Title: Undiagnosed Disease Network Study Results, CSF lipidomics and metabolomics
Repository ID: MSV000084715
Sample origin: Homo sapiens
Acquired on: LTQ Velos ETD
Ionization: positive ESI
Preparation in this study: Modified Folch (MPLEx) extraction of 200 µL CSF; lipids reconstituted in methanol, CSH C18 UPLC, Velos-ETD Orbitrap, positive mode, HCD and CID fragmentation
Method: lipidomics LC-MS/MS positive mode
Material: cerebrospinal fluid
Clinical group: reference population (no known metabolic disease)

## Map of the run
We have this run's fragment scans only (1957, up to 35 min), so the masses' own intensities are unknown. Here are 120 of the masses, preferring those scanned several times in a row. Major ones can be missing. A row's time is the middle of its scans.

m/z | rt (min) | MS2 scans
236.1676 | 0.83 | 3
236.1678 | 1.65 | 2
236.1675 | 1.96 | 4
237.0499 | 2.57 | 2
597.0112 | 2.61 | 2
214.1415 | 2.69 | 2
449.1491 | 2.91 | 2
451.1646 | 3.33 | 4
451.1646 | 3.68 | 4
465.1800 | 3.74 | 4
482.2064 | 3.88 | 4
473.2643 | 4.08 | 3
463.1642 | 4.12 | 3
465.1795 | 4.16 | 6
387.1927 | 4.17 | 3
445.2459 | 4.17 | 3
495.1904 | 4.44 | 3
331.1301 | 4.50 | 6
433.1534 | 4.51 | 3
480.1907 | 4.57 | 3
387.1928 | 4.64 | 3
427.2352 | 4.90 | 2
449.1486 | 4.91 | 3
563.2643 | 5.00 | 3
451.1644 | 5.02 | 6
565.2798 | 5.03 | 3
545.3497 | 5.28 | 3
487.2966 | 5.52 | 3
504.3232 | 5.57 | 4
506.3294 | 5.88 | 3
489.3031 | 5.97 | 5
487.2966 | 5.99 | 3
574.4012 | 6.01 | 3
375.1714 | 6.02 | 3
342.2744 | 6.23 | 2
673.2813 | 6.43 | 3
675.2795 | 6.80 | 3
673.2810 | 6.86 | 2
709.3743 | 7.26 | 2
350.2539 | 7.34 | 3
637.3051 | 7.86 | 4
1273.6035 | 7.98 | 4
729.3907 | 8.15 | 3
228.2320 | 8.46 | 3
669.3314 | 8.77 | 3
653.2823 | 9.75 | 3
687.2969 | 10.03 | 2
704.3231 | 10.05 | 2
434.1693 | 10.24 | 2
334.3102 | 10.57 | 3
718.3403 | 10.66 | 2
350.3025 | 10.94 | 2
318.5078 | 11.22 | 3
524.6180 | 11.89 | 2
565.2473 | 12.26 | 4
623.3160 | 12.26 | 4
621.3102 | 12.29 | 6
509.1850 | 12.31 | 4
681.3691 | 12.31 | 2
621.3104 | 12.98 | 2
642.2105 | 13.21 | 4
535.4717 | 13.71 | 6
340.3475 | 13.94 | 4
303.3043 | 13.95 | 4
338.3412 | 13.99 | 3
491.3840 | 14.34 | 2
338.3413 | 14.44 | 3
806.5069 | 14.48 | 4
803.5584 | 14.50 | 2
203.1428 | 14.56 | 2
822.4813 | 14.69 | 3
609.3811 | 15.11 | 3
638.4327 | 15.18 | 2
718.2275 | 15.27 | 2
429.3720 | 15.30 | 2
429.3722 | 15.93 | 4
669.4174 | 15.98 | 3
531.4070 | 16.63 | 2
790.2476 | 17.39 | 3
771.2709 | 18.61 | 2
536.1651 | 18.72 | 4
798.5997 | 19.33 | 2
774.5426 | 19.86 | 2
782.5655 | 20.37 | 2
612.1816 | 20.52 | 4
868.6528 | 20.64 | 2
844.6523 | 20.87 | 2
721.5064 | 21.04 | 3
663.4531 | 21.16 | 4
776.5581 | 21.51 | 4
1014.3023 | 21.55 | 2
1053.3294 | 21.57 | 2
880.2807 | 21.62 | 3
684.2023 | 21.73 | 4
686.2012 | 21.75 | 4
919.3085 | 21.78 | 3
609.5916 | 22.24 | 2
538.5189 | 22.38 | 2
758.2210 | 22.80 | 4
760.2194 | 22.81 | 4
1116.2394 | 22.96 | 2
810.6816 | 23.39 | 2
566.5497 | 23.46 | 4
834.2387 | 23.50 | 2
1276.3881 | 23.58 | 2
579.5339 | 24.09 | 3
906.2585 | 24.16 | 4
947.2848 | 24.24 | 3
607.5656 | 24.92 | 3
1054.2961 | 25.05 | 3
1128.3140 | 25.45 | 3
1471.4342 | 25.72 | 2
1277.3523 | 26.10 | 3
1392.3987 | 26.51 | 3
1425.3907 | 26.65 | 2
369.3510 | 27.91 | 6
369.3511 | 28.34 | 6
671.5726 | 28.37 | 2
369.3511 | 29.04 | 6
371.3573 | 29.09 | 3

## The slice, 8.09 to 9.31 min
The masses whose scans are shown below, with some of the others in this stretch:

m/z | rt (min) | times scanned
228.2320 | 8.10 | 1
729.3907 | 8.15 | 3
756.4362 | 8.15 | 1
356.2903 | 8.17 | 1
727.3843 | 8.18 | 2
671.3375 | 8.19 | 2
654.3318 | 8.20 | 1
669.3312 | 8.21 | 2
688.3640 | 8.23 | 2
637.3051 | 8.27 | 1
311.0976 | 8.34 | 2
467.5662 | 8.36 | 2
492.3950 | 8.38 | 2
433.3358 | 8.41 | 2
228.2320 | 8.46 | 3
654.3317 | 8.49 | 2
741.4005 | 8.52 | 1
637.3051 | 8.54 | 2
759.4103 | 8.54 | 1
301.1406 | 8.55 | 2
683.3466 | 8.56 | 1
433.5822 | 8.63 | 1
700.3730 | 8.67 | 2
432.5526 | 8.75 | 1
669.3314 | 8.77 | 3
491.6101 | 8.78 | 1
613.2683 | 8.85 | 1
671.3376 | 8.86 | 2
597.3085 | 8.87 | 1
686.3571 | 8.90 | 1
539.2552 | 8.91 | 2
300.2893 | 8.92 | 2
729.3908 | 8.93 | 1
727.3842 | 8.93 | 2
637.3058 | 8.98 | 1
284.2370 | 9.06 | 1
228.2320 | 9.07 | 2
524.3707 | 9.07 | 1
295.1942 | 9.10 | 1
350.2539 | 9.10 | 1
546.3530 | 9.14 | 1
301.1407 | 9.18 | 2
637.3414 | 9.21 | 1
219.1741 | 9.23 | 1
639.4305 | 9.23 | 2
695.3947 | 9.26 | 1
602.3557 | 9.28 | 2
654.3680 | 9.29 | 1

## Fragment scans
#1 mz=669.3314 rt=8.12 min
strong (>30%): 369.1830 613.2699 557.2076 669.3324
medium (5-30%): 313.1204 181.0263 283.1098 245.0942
Precursor loses C4H8 to 613.2699. Formula candidates: C34H55O9P2+ 0.17. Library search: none.

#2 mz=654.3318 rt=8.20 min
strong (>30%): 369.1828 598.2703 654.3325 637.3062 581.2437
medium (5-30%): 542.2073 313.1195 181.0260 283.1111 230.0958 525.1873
Ion formula probably C33H54NO8P2+. This spectrum alone may not be enough to confirm it.
Peak formulas, by exact mass: 181.0260 C5H10O5P+; 230.0958 C17H12N+; 283.1111 C21H15O+; 313.1195 C15H22O5P+; 369.1828 C19H30O5P+; 542.2073 C25H38NO8P2+; 581.2437 C29H43O8P2+ loss of C4H11N; 598.2703 C29H46NO8P2+ loss of C4H8; 637.3062 C33H51O8P2+ loss of NH3; 654.3325 precursor

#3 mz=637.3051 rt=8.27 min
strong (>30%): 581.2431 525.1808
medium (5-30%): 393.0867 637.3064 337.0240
Precursor loses C4H8 to 581.2431. Formula candidates: C29H49O15+ 0.72. Top candidate: [M+H]+ of C29H48O15. Under C29H49O15+: fragments: 581.2431 C25H41O15+, 525.1808 C21H33O15+, 393.0867 C11H21O15+. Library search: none.

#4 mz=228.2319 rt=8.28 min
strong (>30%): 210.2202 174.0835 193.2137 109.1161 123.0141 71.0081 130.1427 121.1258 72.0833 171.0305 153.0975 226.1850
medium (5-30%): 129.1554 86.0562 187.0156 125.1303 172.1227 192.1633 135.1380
Ion formula probably C14H30NO+. This scan alone may not settle the call. Some main peaks are unassigned, so the spectrum may be mixed.

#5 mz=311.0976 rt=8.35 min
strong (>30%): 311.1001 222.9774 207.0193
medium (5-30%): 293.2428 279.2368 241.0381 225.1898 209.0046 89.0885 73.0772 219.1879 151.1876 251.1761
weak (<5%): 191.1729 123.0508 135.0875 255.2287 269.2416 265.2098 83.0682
Reads as siloxane background ion. This scan alone may not settle the call.

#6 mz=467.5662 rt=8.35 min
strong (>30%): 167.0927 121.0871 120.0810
By mass alone: 167.0927 C7H11N4O+, 120.0810 C8H10N+. No formula scored well. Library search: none.

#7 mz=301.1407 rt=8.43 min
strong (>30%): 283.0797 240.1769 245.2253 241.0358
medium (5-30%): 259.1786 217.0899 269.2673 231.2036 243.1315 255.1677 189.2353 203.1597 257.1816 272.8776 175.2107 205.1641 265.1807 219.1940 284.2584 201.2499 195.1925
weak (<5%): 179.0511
Composition C16H22NaO4+; not identified further. Another ion of the same compound would help confirm this.

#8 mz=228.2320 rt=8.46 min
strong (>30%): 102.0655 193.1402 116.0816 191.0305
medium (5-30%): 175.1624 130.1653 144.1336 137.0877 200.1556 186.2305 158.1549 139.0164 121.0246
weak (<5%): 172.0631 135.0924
Ion formula probably C14H30NO+. This scan alone may not settle the call. Some main peaks are unassigned, so the spectrum may be mixed.

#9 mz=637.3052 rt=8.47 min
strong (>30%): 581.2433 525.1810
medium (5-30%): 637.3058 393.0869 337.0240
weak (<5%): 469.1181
Precursor loses C4H8 to 581.2433. Formula candidates: C29H49O15+ 0.78. Top candidate: [M+H]+ of C29H48O15. Under C29H49O15+: peaks explained: 581.2433 C25H41O15+, 525.1810 C21H33O15+, 469.1181 C17H25O15+, 393.0869 C11H21O15+. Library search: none.

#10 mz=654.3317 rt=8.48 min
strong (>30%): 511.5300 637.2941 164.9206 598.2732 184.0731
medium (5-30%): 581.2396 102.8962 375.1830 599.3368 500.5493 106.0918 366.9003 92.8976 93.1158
Ion formula probably C33H54NO8P2+. This spectrum alone may not be enough to confirm it.

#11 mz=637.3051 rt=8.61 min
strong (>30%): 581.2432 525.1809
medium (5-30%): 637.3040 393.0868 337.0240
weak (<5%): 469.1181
Precursor loses C4H8 to 581.2432. Formula candidates: C29H49O15+ 0.72; C27H50NaO15+ 0.22. Top candidate: [M+H]+ of C29H48O15. Under C29H49O15+: assigned product ions: 581.2432 C25H41O15+, 525.1809 C21H33O15+, 469.1181 C17H25O15+, 393.0868 C11H21O15+. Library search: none.

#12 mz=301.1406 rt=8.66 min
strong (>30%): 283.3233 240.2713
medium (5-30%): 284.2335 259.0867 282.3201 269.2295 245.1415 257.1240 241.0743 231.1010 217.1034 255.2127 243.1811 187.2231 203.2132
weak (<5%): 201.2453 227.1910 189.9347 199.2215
Composition C16H22NaO4+; not identified further. Another ion of the same compound would help confirm this.

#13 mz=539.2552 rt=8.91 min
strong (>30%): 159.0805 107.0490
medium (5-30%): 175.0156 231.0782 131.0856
Formula candidates: C31H40O6P+ 0.53. Top candidate: [M+H]+ of C31H39O6P. Under C31H40O6P+: peaks explained: 231.0782 C10H16O4P+, 175.0156 C6H8O4P+, 159.0805 C11H11O+, 131.0856 C10H11+, 107.0490 C7H7O+. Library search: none.

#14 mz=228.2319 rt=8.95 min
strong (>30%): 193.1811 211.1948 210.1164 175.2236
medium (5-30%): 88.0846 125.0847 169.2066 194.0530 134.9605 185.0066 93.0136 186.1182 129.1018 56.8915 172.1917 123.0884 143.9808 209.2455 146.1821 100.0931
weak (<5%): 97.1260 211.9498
Ion formula probably C14H30NO+. This scan alone may not settle the call.

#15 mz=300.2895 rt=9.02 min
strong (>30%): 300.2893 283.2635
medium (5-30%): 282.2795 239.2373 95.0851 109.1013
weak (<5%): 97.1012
[M+H]+ of C18H37NO2; probably Palmitoylethanolamide, CCCCCCCCCCCCCCCC(=O)NCCO or a near isomer. Likely class: Organonitrogen compounds.
Peak formulas, by exact mass: 95.0851 C7H11+; 97.1012 C7H13+; 109.1013 C8H13+; 239.2373 C16H31O+ loss of C2H7NO; 282.2795 C18H36NO+ loss of H2O; 283.2635 C18H35O2+ loss of NH3; 300.2893 precursor

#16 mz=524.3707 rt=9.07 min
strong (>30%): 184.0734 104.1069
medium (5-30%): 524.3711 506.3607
Lipid: LPC 18:0 (C26H54NO7P, [M+H]+). The spectrum gives chain length, not branching or attachment site.
Peak formulas, by exact mass: 104.1069 C5H14NO+; 184.0734 C5H15NO4P+; 506.3607 C26H53NO6P+ loss of H2O; 524.3711 precursor

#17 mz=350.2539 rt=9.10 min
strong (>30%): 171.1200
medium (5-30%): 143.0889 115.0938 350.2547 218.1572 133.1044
Formula candidates: C18H40NOS2+ 0.21. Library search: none.

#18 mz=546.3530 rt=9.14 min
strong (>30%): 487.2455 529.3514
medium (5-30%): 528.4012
Appears at about the same time as scan 16, and together they fit one molecule, C26H54NO7P, as [M+H]+ there and [M+Na]+ here. The ion is then C26H54NNaO7P+.

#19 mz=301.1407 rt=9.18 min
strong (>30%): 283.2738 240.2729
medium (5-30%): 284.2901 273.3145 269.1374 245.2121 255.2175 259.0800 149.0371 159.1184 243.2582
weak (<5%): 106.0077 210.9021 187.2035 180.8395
Composition C16H22NaO4+; not identified further. Another ion of the same compound would help confirm this.

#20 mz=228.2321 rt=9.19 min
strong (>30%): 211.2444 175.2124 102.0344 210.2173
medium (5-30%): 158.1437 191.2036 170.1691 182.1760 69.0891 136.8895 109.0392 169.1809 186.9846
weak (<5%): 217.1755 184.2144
Ion formula probably C14H30NO+. This scan alone may not settle the call.

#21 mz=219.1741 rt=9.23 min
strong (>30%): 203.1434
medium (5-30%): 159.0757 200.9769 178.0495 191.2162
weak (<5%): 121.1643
Ion formula probably C15H23O+.
Peak formulas, by exact mass: 203.1434 C14H19O+ loss of CH4

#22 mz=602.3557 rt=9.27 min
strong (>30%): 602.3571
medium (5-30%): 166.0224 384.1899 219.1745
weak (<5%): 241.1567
[M+Na]+ of C34H49N3O5, probably Cn1c(=O)n(Cc2cc(C(C)(C)C)c(O)c(C(C)(C)C)c2)c(=O)n(Cc2cc(C(C)(C)C)c(O)c(C(C)(C)C)c2)c1=O. Likely class: Benzene and substituted derivatives.
Peak formulas, by exact mass: 166.0224 C4H5N3NaO3+; 219.1745 C15H23O+ (*Cc1cc(C(C)(C)C)c(O)c(C(C)(C)C)c1); 241.1567 C15H22NaO+; 384.1899 C19H27N3NaO4+; 602.3571 precursor
Chance of each structure for C34H49N3O5 [M+Na]+: Cn1c(=O)n(Cc2cc(C(C)(C)C)c(O)c(C(C)(C)C)c2)c(=O)n(Cc2cc(C(C)(C)C)c(O)c(C(C)(C)C)c2)c1=O: 77%; other: 23%

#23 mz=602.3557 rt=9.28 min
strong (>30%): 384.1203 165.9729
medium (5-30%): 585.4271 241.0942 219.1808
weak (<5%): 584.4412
Composition C34H49N3NaO5+; not identified further. This scan alone may not settle the call.

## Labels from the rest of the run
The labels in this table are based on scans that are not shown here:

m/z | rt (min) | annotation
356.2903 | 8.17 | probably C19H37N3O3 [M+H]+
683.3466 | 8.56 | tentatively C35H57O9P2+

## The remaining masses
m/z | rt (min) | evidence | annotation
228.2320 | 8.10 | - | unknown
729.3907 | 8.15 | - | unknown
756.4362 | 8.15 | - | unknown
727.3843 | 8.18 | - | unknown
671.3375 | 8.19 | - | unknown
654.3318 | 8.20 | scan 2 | tentatively C33H54NO8P2+
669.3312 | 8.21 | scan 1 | unknown
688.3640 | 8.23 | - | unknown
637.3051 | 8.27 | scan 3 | unknown
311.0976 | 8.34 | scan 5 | probably a siloxane background ion
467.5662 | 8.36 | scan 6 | unknown
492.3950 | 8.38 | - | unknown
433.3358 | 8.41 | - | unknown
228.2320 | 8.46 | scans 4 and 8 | tentatively C14H30NO+ (the spectrum may be mixed)
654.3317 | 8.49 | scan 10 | tentatively C33H54NO8P2+
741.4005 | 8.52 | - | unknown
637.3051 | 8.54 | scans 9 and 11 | unknown
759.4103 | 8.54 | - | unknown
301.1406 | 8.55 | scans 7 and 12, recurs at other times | probably C16H22NaO4+ (perhaps background, or a peak's tail)
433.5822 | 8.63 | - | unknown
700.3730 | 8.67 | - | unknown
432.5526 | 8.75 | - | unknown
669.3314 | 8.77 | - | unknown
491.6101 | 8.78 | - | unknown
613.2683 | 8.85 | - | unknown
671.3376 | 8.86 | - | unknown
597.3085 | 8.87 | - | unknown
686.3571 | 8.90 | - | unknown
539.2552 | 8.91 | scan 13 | unknown
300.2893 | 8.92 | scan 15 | likely Palmitoylethanolamide or an isomer, C18H37NO2 [M+H]+
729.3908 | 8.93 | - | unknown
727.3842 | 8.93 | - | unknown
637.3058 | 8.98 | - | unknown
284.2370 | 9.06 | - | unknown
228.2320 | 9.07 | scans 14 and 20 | tentatively C14H30NO+
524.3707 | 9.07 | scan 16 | LPC 18:0, C26H54NO7P [M+H]+
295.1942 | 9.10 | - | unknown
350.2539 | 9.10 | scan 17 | unknown
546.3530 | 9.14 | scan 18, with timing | probably [M+Na]+ of the molecule that gives 524.3707 (LPC 18:0)
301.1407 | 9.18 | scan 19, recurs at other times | probably C16H22NaO4+ (perhaps background, or a peak's tail)
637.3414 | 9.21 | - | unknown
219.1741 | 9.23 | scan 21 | tentatively C15H23O+
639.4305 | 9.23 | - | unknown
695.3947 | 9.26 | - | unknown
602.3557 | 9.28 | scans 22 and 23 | likely Cn1c(=O)n(Cc2cc(C(C)(C)C)c(O)c(C(C)(C)C)c2)c(=O)n(Cc2cc(C(C)(C)C)c(O)c(C(C)(C)C)c2)c1=O, C34H49N3O5 [M+Na]+, usually a lab contaminant
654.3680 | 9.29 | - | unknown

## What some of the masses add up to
- At 9.07 min, 2 masses probably come from one molecule, LPC 18:0 (C26H54NO7P): 524.3707 [M+H]+ and 546.3530 [M+Na]+.